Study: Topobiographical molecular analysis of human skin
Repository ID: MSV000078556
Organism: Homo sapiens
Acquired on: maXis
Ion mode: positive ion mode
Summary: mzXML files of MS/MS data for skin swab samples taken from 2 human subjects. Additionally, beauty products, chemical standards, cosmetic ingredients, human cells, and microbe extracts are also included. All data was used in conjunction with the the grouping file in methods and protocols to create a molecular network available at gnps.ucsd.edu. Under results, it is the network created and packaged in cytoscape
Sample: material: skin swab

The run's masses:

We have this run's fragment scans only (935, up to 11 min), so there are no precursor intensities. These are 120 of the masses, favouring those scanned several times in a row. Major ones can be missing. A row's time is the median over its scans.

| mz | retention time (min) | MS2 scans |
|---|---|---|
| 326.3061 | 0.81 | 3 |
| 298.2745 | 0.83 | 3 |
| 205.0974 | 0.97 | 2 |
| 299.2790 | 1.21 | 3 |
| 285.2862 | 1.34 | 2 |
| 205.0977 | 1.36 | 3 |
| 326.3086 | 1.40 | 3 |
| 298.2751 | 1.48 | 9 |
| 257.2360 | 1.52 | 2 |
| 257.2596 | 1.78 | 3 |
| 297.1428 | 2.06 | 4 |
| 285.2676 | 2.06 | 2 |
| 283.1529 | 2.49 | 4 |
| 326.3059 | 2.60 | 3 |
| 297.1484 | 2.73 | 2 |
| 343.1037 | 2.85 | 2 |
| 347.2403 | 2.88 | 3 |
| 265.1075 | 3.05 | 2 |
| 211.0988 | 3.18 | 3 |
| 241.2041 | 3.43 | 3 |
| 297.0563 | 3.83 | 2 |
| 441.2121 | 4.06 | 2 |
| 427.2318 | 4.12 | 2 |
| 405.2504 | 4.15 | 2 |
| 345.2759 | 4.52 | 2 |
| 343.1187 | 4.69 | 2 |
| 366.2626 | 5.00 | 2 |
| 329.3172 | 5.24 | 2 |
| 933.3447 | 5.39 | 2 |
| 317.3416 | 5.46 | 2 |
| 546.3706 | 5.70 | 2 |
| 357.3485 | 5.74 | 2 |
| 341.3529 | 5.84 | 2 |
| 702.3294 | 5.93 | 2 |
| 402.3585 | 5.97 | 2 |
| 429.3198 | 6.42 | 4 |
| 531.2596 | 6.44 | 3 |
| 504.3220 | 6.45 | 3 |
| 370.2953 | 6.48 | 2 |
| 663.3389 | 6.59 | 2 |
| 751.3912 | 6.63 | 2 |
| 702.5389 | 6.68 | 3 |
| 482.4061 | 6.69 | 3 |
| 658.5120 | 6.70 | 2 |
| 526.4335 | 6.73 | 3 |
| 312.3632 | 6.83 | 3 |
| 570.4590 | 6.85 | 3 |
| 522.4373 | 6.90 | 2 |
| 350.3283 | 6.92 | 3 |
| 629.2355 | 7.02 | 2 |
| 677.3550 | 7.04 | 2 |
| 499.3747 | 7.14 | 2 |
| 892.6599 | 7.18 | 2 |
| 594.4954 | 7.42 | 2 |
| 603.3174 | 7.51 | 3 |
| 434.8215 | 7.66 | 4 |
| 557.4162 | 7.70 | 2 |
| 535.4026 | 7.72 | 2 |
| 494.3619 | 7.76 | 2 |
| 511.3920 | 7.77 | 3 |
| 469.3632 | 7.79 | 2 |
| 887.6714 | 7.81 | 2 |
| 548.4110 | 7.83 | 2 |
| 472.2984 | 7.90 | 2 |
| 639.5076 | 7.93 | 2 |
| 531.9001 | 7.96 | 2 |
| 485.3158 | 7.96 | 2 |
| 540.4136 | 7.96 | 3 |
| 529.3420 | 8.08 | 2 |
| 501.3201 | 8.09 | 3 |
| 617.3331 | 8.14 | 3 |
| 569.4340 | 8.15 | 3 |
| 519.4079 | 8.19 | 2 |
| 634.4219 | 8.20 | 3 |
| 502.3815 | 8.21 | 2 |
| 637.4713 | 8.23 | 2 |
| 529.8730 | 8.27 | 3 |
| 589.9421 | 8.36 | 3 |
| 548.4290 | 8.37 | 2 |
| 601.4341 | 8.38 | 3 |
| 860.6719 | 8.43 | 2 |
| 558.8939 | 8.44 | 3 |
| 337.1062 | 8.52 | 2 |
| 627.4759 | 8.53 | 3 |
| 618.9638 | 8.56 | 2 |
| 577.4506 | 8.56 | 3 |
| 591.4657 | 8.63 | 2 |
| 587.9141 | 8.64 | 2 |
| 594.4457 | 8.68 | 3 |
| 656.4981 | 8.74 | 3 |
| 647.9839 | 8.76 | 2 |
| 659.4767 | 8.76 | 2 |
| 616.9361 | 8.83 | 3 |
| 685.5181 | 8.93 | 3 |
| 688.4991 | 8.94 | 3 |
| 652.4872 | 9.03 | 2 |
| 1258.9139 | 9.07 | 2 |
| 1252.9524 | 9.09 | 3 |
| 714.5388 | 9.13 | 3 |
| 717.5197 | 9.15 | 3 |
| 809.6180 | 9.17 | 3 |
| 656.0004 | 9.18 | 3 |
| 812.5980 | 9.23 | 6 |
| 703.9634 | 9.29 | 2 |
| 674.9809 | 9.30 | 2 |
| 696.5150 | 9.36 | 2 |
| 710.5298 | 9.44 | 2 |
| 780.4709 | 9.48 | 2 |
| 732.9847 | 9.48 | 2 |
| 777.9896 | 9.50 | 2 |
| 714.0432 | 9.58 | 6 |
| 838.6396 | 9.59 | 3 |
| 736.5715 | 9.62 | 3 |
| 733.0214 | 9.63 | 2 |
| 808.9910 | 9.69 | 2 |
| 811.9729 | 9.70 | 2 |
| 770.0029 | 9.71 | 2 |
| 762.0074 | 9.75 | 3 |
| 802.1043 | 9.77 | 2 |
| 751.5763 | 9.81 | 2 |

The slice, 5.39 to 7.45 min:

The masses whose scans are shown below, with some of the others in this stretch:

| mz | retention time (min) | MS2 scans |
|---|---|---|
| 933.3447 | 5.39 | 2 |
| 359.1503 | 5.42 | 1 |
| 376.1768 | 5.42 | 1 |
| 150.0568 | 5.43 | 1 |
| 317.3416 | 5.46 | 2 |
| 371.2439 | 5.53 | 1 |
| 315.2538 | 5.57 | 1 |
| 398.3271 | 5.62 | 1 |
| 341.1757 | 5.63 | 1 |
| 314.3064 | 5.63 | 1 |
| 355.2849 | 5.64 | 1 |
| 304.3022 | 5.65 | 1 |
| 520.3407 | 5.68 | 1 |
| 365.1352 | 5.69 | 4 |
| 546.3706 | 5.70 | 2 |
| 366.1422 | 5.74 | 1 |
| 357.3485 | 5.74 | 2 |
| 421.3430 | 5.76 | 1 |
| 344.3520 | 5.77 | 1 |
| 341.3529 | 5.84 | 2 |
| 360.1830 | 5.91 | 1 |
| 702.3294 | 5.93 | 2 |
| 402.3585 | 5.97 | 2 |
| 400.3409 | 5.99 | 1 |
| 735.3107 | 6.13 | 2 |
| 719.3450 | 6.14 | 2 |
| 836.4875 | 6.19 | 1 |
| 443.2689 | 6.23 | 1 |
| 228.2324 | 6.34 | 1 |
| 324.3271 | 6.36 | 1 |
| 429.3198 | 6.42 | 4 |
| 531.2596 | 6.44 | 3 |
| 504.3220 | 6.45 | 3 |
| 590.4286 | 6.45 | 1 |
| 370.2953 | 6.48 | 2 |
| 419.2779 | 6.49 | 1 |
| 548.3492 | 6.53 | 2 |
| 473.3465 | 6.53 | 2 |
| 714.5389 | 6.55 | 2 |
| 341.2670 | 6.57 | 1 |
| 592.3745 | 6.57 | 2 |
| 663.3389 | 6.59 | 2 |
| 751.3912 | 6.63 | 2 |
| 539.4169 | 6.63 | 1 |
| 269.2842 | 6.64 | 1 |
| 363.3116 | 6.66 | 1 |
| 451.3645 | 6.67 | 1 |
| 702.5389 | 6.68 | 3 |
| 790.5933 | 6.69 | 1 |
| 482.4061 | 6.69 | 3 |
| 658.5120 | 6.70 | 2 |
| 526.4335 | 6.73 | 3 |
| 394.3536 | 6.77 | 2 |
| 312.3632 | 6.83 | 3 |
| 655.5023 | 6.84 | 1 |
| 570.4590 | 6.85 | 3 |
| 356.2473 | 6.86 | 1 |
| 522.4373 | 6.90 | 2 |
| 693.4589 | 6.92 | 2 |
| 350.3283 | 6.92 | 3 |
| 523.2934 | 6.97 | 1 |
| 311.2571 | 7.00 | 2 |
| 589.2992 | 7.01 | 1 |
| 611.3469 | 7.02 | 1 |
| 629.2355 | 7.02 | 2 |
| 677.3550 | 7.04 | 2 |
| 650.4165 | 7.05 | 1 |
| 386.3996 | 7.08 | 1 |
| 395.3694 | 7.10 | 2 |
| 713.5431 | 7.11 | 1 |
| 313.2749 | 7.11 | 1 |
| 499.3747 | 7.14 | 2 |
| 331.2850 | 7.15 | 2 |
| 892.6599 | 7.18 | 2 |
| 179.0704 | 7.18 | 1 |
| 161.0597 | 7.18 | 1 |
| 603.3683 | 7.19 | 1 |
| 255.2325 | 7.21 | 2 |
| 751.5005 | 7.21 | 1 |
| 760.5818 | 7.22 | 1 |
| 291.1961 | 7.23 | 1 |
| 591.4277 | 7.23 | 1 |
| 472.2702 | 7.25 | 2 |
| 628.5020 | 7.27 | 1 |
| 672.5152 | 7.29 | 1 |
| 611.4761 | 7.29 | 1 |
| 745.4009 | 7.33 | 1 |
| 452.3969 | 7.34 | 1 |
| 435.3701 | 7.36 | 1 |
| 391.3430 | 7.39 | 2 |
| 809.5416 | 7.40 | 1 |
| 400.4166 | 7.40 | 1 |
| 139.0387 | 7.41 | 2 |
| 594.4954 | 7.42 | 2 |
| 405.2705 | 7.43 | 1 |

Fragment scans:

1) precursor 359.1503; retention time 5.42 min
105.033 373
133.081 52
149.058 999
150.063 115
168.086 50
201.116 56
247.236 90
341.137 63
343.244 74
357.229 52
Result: Ion C20H23O6+, likely [M+H]+ of C20H22O6; structure open. A better scan would help confirm this.
Structure candidates for C20H22O6 [M+H]+, most likely first:
Triethylene glycol dibenzoate, O=C(OCCOCCOCCOC(=O)c1ccccc1)c1ccccc1: 0.17
none of these: 0.83
Assigned peaks:
m/z 105.033 C7H5O+
m/z 149.058 C9H9O2+
m/z 341.137 C20H21O5+ (loss of H2O)

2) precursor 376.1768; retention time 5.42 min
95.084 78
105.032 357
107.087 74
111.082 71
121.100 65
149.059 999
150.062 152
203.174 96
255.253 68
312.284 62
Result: Elutes with scan 1, and together they fit one molecule, C20H22O6, as [M+H]+ there and [M+NH4]+ here. [M+NH4]+ of C20H22O6: Triethylene glycol dibenzoate, O=C(OCCOCCOCCOC(=O)c1ccccc1)c1ccccc1.
Structure candidates for C20H22O6 [M+NH4]+, most likely first:
Triethylene glycol dibenzoate, O=C(OCCOCCOCCOC(=O)c1ccccc1)c1ccccc1: 0.93
none of these: 0.07
Assigned peaks:
m/z 95.084 C7H11+
m/z 105.032 C7H5O+ benzoyl
m/z 107.087 C8H11+
m/z 111.082 C7H11O+
m/z 121.100 C9H13+
m/z 149.059 C9H9O2+ (*CCOC(=O)c1ccccc1)

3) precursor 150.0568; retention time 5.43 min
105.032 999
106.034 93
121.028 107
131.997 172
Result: Best ion formula, uncertain: C8H8NO2+.
Assigned peaks:
m/z 105.032 C7H5O+ (loss of CH3NO)
m/z 121.028 C7H5O2+ (loss of CH3N)

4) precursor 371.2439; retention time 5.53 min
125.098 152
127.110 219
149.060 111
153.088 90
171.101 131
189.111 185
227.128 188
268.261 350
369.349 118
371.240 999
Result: Best ion formula, uncertain: C20H35O6+. A better scan would help confirm this.

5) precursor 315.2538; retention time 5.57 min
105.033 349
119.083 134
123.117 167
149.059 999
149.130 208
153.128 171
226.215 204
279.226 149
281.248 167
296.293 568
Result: Best ion formula, uncertain: C18H35O4+.

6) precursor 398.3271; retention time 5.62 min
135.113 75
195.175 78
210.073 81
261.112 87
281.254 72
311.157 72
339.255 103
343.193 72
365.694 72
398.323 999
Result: Best ion formula, uncertain: C23H44NO4+. A better scan would help confirm this.

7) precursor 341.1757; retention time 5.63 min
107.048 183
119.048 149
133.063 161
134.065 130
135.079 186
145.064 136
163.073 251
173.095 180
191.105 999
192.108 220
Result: [M+H]+ of C21H24O4; a weak lead is Bisphenol A diglycidyl ether, CC(C)(c1ccc(OCC2CO2)cc1)c1ccc(OCC2CO2)cc1 or something close to it. A better scan would help confirm this.
Structure candidates for C21H24O4 [M+H]+, most likely first:
Bisphenol A diglycidyl ether, CC(C)(c1ccc(OCC2CO2)cc1)c1ccc(OCC2CO2)cc1: 0.29
CC(C)(c1ccc(OCC2CO2)cc1)c1ccc(OC2CCO2)cc1: 0.03
none of these: 0.68
Assigned peaks:
m/z 107.048 C7H7O+
m/z 119.048 C8H7O+
m/z 133.063 C9H9O+
m/z 135.079 C9H11O+
m/z 145.064 C10H9O+
m/z 163.073 C10H11O2+
m/z 173.095 C12H13O+
m/z 191.105 C12H15O2+

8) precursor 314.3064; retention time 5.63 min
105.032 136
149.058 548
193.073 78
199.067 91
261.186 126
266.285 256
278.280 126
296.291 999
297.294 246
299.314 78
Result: Best ion formula, uncertain: C19H40NO2+. A better scan would help confirm this.
Assigned peaks:
m/z 266.285 C18H36N+ (loss of CH4O2)
m/z 278.280 C19H36N+ (loss of 2 H2O)
m/z 296.291 C19H38NO+ (loss of H2O)

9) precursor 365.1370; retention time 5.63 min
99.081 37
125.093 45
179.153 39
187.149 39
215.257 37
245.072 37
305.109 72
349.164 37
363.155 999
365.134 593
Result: Best ion formula, uncertain: C20H22NaO5+. This ion alone may not settle the call.

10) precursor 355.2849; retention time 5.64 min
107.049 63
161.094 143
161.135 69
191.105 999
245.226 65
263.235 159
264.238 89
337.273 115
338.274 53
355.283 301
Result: Best ion formula, uncertain: C21H39O4+.
Assigned peaks:
m/z 107.049 C7H7O+
m/z 161.094 C11H13O+
m/z 191.105 C12H15O2+
m/z 245.226 C18H29+
m/z 263.235 C18H31O+ (loss of C3H8O3)
m/z 337.273 C21H37O3+ (loss of H2O)
m/z 355.283 C21H39O4+ (precursor)

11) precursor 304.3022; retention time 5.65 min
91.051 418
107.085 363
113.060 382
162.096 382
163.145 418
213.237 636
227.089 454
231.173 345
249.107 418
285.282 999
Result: Best ion formula, uncertain: C21H38N+. A better scan would help confirm this.

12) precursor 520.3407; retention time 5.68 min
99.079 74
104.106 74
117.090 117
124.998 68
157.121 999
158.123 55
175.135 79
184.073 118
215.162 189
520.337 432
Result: Best ion formula, uncertain: C26H51NO7P+.
Assigned peaks:
m/z 99.079 C6H11O+
m/z 104.106 C5H14NO+
m/z 117.090 C6H13O2+
m/z 124.998 C2H6O4P+
m/z 157.121 C9H17O2+
m/z 215.162 C12H23O3+
m/z 520.337 C26H51NO7P+ (precursor)

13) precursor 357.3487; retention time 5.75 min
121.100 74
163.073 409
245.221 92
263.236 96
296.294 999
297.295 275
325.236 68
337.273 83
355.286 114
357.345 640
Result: Best ion formula, uncertain: C21H45N2O2+.
Structure candidates for C21H44N2O2 [M+H]+, most likely first:
3-(hexadecanoylamino)-N,N-dimethylpropan-1-amine oxide, CCCCCCCCCCCCCCCC(=O)NCCC[N+](C)(C)[O-]: 0.14
N-[3-(2-hydroxyethylamino)propyl]hexadecanamide, CCCCCCCCCCCCCCCC(=O)NCCCNCCO: 0.06
N-[2-(2-hydroxyethylamino)ethyl]heptadecanamide, CCCCCCCCCCCCCCCCC(=O)NCCNCCO: 0.04
none of these: 0.76
Assigned peaks:
m/z 121.100 C9H13+
m/z 245.221 C13H29N2O2+
m/z 296.294 C19H38NO+ (loss of C2H7NO)
m/z 357.345 C21H45N2O2+ (precursor)

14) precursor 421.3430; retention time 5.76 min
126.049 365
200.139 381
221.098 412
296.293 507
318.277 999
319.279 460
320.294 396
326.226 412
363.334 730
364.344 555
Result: Composition C23H46N2NaO3+; not identified further. This ion alone may not settle the call.

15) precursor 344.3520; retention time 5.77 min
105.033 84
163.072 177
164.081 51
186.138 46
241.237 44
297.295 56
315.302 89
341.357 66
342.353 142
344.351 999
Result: Best ion formula, uncertain: C21H46NO2+. A better scan would help confirm this.

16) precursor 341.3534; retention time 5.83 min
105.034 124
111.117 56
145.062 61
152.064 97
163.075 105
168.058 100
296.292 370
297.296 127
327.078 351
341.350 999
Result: Best ion formula, uncertain: C21H45N2O+. A better scan would help confirm this.

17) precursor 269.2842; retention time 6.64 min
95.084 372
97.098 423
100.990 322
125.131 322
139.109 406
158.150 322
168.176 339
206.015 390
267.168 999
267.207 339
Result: Best ion formula, uncertain: C18H37O+. Much of the strong signal is not assigned to this ion.

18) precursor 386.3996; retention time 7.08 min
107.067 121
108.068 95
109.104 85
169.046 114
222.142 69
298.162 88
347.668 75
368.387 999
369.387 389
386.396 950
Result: Best ion formula, uncertain: C24H52NO2+.
Assigned peaks:
m/z 368.387 C24H50NO+ (loss of H2O)
m/z 386.396 C24H52NO2+ (precursor)

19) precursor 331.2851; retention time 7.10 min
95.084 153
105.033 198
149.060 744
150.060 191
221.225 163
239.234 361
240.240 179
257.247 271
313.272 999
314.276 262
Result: A weak lead: MG 16:0, C19H38O4, [M+H]+.
Assigned peaks:
m/z 95.084 C7H11+
m/z 221.225 C16H29+
m/z 239.234 C16H31O+ (loss of C3H8O3)
m/z 257.247 C16H33O2+ (loss of C3H6O2)
m/z 313.272 C19H37O3+ (loss of H2O)

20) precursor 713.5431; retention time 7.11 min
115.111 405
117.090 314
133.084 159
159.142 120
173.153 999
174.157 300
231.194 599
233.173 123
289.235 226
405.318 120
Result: Ion C37H77O12+, likely [M+H]+ of C37H76O12; structure open. Class: Organooxygen compounds.
Structure candidates for C37H76O12 [M+H]+, most likely first:
CCCCOCC(C)OCC(C)OCC(C)OCC(C)OCC(C)OCC(C)OCC(C)OCC(C)OCC(C)OCC(C)OCC(C)O: 0.21
CCCCOC(C)COC(C)COC(C)COC(C)COC(C)COC(C)COC(C)COC(C)COC(C)COC(C)COC(C)CO: 0.15
CCCCOCCCOCCCOCCCOCCCOCCCOCCCOCCCOCCCOCCCOCCCOCCCO: 0.03
none of these: 0.61
Assigned peaks:
m/z 115.111 C7H15O+
m/z 117.090 C6H13O2+
m/z 133.084 C6H13O3+
m/z 173.153 C10H21O2+
m/z 231.194 C13H27O3+
m/z 233.173 C12H25O4+
m/z 289.235 C16H33O4+
m/z 405.318 C22H45O6+

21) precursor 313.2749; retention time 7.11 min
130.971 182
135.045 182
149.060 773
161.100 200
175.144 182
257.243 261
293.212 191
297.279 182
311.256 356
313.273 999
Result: Best ion formula, uncertain: C19H37O3+. This ion alone may not settle the call.

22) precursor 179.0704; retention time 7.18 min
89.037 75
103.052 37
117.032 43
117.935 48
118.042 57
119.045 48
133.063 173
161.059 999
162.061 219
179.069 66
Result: Composition C10H11O3+; not identified further. May be an in-source fragment.
Assigned peaks:
m/z 89.037 C7H5+ (loss of C3H6O3)
m/z 117.032 C8H5O+ (loss of C2H6O2)
m/z 133.063 C9H9O+ (loss of CH2O2)
m/z 161.059 C10H9O2+ (loss of H2O)
m/z 179.069 C10H11O3+ (precursor)

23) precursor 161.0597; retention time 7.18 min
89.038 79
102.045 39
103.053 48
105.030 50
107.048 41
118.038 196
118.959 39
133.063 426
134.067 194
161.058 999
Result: Composition C10H9O2+; not identified further. May be an in-source fragment.
Assigned peaks:
m/z 89.038 C7H5+ (loss of C3H4O2)
m/z 103.053 C8H7+ (loss of C2H2O2)
m/z 107.048 C7H7O+ (loss of C3H2O)
m/z 133.063 C9H9O+ (loss of CO)
m/z 161.058 C10H9O2+ (precursor)

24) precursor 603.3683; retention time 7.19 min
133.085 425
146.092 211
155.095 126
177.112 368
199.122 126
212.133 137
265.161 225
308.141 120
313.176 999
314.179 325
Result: Composition C36H52NaO6+; not identified further. A better scan would help confirm this.
Assigned peaks:
m/z 265.161 C12H25O6+

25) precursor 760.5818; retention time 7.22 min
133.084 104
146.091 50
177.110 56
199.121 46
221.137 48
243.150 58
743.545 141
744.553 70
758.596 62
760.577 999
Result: Best ion formula, uncertain: C38H82NO13+.
Assigned peaks:
m/z 133.084 C6H13O3+
m/z 177.110 C8H17O4+
m/z 221.137 C10H21O5+
m/z 743.545 C38H79O13+ (loss of NH3)
m/z 760.577 C38H82NO13+ (precursor)

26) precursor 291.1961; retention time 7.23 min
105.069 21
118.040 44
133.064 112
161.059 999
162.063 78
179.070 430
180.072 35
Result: [M+H]+ of C18H26O3: Octinoxate, CCCCC(CC)COC(=O)C=Cc1ccc(OC)cc1.
Structure candidates for C18H26O3 [M+H]+, most likely first:
Octinoxate, CCCCC(CC)COC(=O)C=Cc1ccc(OC)cc1: 1.00
none of these: 0.00
Assigned peaks:
m/z 133.064 C9H9O+ (*C=Cc1ccc(OC)cc1)
m/z 161.059 C10H9O2+ (*C(=O)C=Cc1ccc(OC)cc1)
m/z 179.070 C10H11O3+ (*OC(=O)C=Cc1ccc(OC)cc1)

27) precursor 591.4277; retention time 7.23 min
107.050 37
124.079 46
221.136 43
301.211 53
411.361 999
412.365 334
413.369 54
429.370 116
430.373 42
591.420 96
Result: Ion C35H59O7+, likely [M+H]+ of C35H58O7; structure open.
Structure candidates for C35H58O7 [M+H]+, most likely first:
CCC(CCC(C)C1CCC2C3C(=O)C=C4CC(OC5OC(CO)C(O)C(O)C5O)CCC4(C)C3CCC12C)C(C)C: 0.47
none of these: 0.53
Assigned peaks:
m/z 301.211 C20H29O2+
m/z 411.361 C29H47O+
m/z 429.370 C29H49O2+
m/z 591.420 C35H59O7+ (precursor)

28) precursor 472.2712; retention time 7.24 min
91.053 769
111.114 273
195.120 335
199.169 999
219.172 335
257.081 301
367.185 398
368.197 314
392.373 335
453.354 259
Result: Best ion formula, uncertain: C27H38NO6+.
Assigned peaks:
m/z 91.053 C7H7+
m/z 195.120 C8H19O5+
m/z 199.169 C12H23O2+
m/z 219.172 C15H23O+
m/z 257.081 C15H13O4+
m/z 367.185 C23H27O4+
m/z 368.197 C26H26NO+

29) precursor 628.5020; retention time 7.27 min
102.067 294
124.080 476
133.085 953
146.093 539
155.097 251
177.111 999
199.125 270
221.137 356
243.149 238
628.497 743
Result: [M+NH4]+ of C32H66O10; a weak lead is CCCCCCCCCCCCCCOCCOCCOCCOCCOCCOCCOCCOCCOCCO or something close to it.
Assigned peaks:
m/z 133.085 C6H13O3+
m/z 177.111 C8H17O4+
m/z 221.137 C10H21O5+
m/z 628.497 C32H70NO10+ (precursor)

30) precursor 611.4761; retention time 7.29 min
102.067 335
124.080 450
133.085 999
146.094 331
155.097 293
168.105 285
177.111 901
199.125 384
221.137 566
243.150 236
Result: Appears at about the same time as scan 29, and together they fit one molecule, C32H66O10, as [M+NH4]+ there and [M+H]+ here. That would make the ion C32H67O10+.
Structure candidates for C32H66O10 [M+H]+, most likely first:
CCCCCCCCCCCCCCOCCOCCOCCOCCOCCOCCOCCOCCOCCO: 0.27
CC(C)(C)OCCCCCCCCCCCCOCCOCCOCCOCCOCCOCCOCCOCCO: 0.04
CCCCCCCCCCCCOCCC(C)OCCOCCOCCOCCOCCOCCOCCOCCO: 0.03
none of these: 0.66
Assigned peaks:
m/z 133.085 C6H13O3+
m/z 177.111 C8H17O4+
m/z 221.137 C10H21O5+

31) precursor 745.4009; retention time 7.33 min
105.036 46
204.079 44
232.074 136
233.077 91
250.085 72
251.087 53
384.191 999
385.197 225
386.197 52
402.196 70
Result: Best ion formula, uncertain: C48H54N2NaO4+. A better scan would help confirm this.
Assigned peaks:
m/z 233.077 C11H14NaO4+
m/z 251.087 C20H11+

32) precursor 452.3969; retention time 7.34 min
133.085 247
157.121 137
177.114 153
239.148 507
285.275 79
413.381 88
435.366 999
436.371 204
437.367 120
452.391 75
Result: [M+NH4]+ of C24H50O6; a weak lead is CCCCCCCCCCCCCCOCCOCCOCCOCCOCCO or something close to it. Class: Organooxygen compounds.
Assigned peaks:
m/z 157.121 C9H17O2+
m/z 239.148 C10H23O6+
m/z 435.366 C24H51O6+ (loss of NH3)
m/z 452.391 C24H54NO6+ (precursor)

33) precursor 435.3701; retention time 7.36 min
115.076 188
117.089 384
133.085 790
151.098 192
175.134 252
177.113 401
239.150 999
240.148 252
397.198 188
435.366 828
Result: Appears at about the same time as scan 32, and the two masses fit one molecule, C24H50O6, as [M+NH4]+ there and [M+H]+ here. The ion is then C24H51O6+.
Structure candidates for C24H50O6 [M+H]+, most likely first:
CCCCCCCCCCCCCCOCCOCCOCCOCCOCCO: 0.47
none of these: 0.53
Assigned peaks:
m/z 115.076 C6H11O2+
m/z 117.089 C6H13O2+
m/z 239.150 C10H23O6+
m/z 435.366 C24H51O6+ (precursor)

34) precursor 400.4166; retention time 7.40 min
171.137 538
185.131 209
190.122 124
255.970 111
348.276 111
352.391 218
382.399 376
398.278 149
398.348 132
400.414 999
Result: Best ion formula, uncertain: C25H54NO2+. A better scan would help confirm this.

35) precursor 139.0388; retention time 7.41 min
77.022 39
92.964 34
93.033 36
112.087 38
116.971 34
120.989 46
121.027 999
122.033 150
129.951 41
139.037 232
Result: Ion C7H7O3+, likely [M+H]+ of C7H6O3; structure open. A better scan would help confirm this.
Structure candidates for C7H6O3 [M+H]+, most likely first:
Salicylic acid, O=C(O)c1ccccc1O: 0.33
3-(furan-2-yl)prop-2-enoic acid, O=C(O)C=Cc1ccco1: 0.03
none of these: 0.64
Assigned peaks:
m/z 121.027 C7H5O2+ (loss of H2O)
m/z 139.037 C7H7O3+ (precursor)

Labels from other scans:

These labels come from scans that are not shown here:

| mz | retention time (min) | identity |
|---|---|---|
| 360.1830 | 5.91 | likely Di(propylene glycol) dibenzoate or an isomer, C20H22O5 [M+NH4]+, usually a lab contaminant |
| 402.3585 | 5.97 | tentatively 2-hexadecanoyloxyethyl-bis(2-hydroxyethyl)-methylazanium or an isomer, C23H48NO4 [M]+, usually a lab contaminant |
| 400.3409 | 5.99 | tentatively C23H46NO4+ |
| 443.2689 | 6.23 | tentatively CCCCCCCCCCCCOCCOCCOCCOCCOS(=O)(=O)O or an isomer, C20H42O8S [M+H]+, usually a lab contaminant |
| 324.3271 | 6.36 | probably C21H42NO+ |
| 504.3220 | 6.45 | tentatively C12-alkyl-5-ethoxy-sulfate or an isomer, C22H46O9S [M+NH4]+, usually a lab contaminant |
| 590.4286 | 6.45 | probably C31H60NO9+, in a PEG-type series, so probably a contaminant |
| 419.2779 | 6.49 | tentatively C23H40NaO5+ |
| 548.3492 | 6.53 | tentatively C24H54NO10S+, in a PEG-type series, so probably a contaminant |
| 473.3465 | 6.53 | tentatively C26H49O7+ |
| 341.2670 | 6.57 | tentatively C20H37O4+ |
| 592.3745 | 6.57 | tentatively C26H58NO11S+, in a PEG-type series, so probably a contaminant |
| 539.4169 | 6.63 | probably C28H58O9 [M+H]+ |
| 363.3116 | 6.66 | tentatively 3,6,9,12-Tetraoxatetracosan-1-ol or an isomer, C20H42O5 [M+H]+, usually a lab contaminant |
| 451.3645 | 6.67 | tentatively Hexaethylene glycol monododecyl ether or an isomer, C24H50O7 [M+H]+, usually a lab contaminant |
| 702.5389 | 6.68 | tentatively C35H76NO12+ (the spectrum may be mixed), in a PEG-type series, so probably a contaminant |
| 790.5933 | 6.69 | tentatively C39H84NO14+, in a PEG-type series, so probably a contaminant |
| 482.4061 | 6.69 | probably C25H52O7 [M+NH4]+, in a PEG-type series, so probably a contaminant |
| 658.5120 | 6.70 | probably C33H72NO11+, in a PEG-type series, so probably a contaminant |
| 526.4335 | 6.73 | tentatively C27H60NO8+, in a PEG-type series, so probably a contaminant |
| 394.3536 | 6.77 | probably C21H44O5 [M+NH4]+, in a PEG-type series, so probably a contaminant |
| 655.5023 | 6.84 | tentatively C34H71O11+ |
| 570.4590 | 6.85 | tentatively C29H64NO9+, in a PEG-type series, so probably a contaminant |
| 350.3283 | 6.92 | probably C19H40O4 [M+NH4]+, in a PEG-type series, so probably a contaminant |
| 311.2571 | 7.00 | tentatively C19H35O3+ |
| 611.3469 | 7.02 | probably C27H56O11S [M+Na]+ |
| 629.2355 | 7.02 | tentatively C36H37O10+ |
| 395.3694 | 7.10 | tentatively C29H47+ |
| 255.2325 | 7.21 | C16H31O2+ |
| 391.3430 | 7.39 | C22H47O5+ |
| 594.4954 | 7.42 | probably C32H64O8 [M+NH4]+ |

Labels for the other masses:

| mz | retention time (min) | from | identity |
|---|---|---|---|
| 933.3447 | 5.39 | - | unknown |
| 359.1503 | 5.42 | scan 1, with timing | probably [M+H]+ of the molecule that gives 376.1768 (Triethylene glycol dibenzoate), usually a lab contaminant |
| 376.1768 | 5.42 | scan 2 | Triethylene glycol dibenzoate, C20H22O6 [M+NH4]+, usually a lab contaminant |
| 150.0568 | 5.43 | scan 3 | tentatively C8H8NO2+ |
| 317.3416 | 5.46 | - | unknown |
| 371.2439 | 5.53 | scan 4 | tentatively C20H35O6+ |
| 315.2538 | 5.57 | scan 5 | tentatively C18H35O4+ |
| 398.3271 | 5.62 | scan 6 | tentatively C23H44NO4+ |
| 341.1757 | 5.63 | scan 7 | tentatively Bisphenol A diglycidyl ether or an isomer, C21H24O4 [M+H]+, usually a lab contaminant |
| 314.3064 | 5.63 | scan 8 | tentatively C19H40NO2+ |
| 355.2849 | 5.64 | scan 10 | tentatively C21H39O4+ |
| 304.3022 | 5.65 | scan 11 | tentatively C21H38N+ |
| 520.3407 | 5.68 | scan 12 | tentatively C26H51NO7P+ |
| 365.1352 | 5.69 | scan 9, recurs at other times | tentatively C20H22NaO5+ (perhaps background, or a peak's tail) |
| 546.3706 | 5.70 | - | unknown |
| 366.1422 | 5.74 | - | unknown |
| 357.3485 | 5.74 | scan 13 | tentatively C21H45N2O2+ |
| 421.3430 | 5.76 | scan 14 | probably C23H46N2NaO3+ |
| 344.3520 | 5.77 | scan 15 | tentatively C21H46NO2+ |
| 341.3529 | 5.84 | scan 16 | tentatively C21H45N2O+ |
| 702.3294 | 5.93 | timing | probably [2M+NH4]+ of the molecule that gives 360.1830 (likely Di(propylene glycol) dibenzoate or an isomer), usually a lab contaminant |
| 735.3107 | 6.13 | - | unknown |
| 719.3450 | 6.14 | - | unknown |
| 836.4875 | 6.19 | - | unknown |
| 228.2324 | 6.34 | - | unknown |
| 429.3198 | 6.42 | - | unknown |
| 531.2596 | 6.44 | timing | probably [M+2Na-H]+ of the molecule that gives 504.3220 (tentatively C12-alkyl-5-ethoxy-sulfate or an isomer), usually a lab contaminant |
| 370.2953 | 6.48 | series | likely an ethoxylated polymer, one of a series with steps of C2H4O |
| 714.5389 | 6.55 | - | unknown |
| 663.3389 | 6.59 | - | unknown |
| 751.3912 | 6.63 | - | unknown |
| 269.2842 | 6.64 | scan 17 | tentatively C18H37O+ (the spectrum may be mixed) |
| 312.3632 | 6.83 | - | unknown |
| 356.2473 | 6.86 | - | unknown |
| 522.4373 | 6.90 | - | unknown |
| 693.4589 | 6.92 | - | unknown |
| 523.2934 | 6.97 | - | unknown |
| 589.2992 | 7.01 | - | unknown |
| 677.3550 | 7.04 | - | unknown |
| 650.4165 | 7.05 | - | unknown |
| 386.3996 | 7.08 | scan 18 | tentatively C24H52NO2+ |
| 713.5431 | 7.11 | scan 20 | probably C37H76O12 [M+H]+ |
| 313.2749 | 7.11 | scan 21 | tentatively C19H37O3+ |
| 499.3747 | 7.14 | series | likely an ethoxylated polymer, one of a series with steps of C2H4O |
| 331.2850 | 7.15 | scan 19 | tentatively MG 16:0, C19H38O4 [M+H]+ |
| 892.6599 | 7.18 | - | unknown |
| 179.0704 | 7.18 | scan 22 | C10H11O3+ |
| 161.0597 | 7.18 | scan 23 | C10H9O2+ |
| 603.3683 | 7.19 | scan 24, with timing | probably [2M+Na]+ of the molecule that gives 291.1961 (Octinoxate), usually a lab contaminant |
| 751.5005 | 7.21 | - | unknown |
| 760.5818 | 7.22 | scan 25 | tentatively C38H82NO13+ |
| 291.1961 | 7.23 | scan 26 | Octinoxate, C18H26O3 [M+H]+, usually a lab contaminant |
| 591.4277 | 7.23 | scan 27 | probably C35H58O7 [M+H]+ |
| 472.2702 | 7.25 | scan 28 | tentatively C27H38NO6+ |
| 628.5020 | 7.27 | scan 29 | tentatively CCCCCCCCCCCCCCOCCOCCOCCOCCOCCOCCOCCOCCOCCO or an isomer, C32H66O10 [M+NH4]+, usually a lab contaminant |
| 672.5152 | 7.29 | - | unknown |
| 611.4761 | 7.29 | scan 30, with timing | probably [M+H]+ of the molecule that gives 628.5020 (tentatively CCCCCCCCCCCCCCOCCOCCOCCOCCOCCOCCOCCOCCOCCO or an isomer), usually a lab contaminant |
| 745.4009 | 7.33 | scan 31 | tentatively C48H54N2NaO4+ |
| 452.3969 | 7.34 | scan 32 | tentatively CCCCCCCCCCCCCCOCCOCCOCCOCCOCCO or an isomer, C24H50O6 [M+NH4]+, usually a lab contaminant |
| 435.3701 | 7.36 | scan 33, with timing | probably [M+H]+ of the molecule that gives 452.3969 (tentatively CCCCCCCCCCCCCCOCCOCCOCCOCCOCCO or an isomer), usually a lab contaminant |
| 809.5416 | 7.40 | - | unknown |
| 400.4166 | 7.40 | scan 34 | tentatively C25H54NO2+ |
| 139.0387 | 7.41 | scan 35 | probably C7H6O3 [M+H]+ |
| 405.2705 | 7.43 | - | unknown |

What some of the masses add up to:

- At 5.42 min, 2 masses probably come from one molecule, Triethylene glycol dibenzoate (C20H22O6), usually a lab contaminant: 376.1768 [M+NH4]+ and 359.1503 [M+H]+.
- At 5.91 min, 2 masses probably come from one molecule, likely Di(propylene glycol) dibenzoate or an isomer (C20H22O5), usually a lab contaminant: 360.1830 [M+NH4]+ and 702.3294 [2M+NH4]+.
- At 6.45 min, 2 masses probably come from one molecule, tentatively C12-alkyl-5-ethoxy-sulfate or an isomer (C22H46O9S), usually a lab contaminant: 504.3220 [M+NH4]+ and 531.2596 [M+2Na-H]+.
- At 7.23 min, 2 masses probably come from one molecule, Octinoxate (C18H26O3), usually a lab contaminant: 291.1961 [M+H]+ and 603.3683 [2M+Na]+.
- At 7.27 min, 2 masses probably come from one molecule, tentatively CCCCCCCCCCCCCCOCCOCCOCCOCCOCCOCCOCCOCCOCCO or an isomer (C32H66O10), usually a lab contaminant: 628.5020 [M+NH4]+ and 611.4761 [M+H]+.
- At 7.34 min, 2 masses probably come from one molecule, tentatively CCCCCCCCCCCCCCOCCOCCOCCOCCOCCO or an isomer (C24H50O6), usually a lab contaminant: 452.3969 [M+NH4]+ and 435.3701 [M+H]+.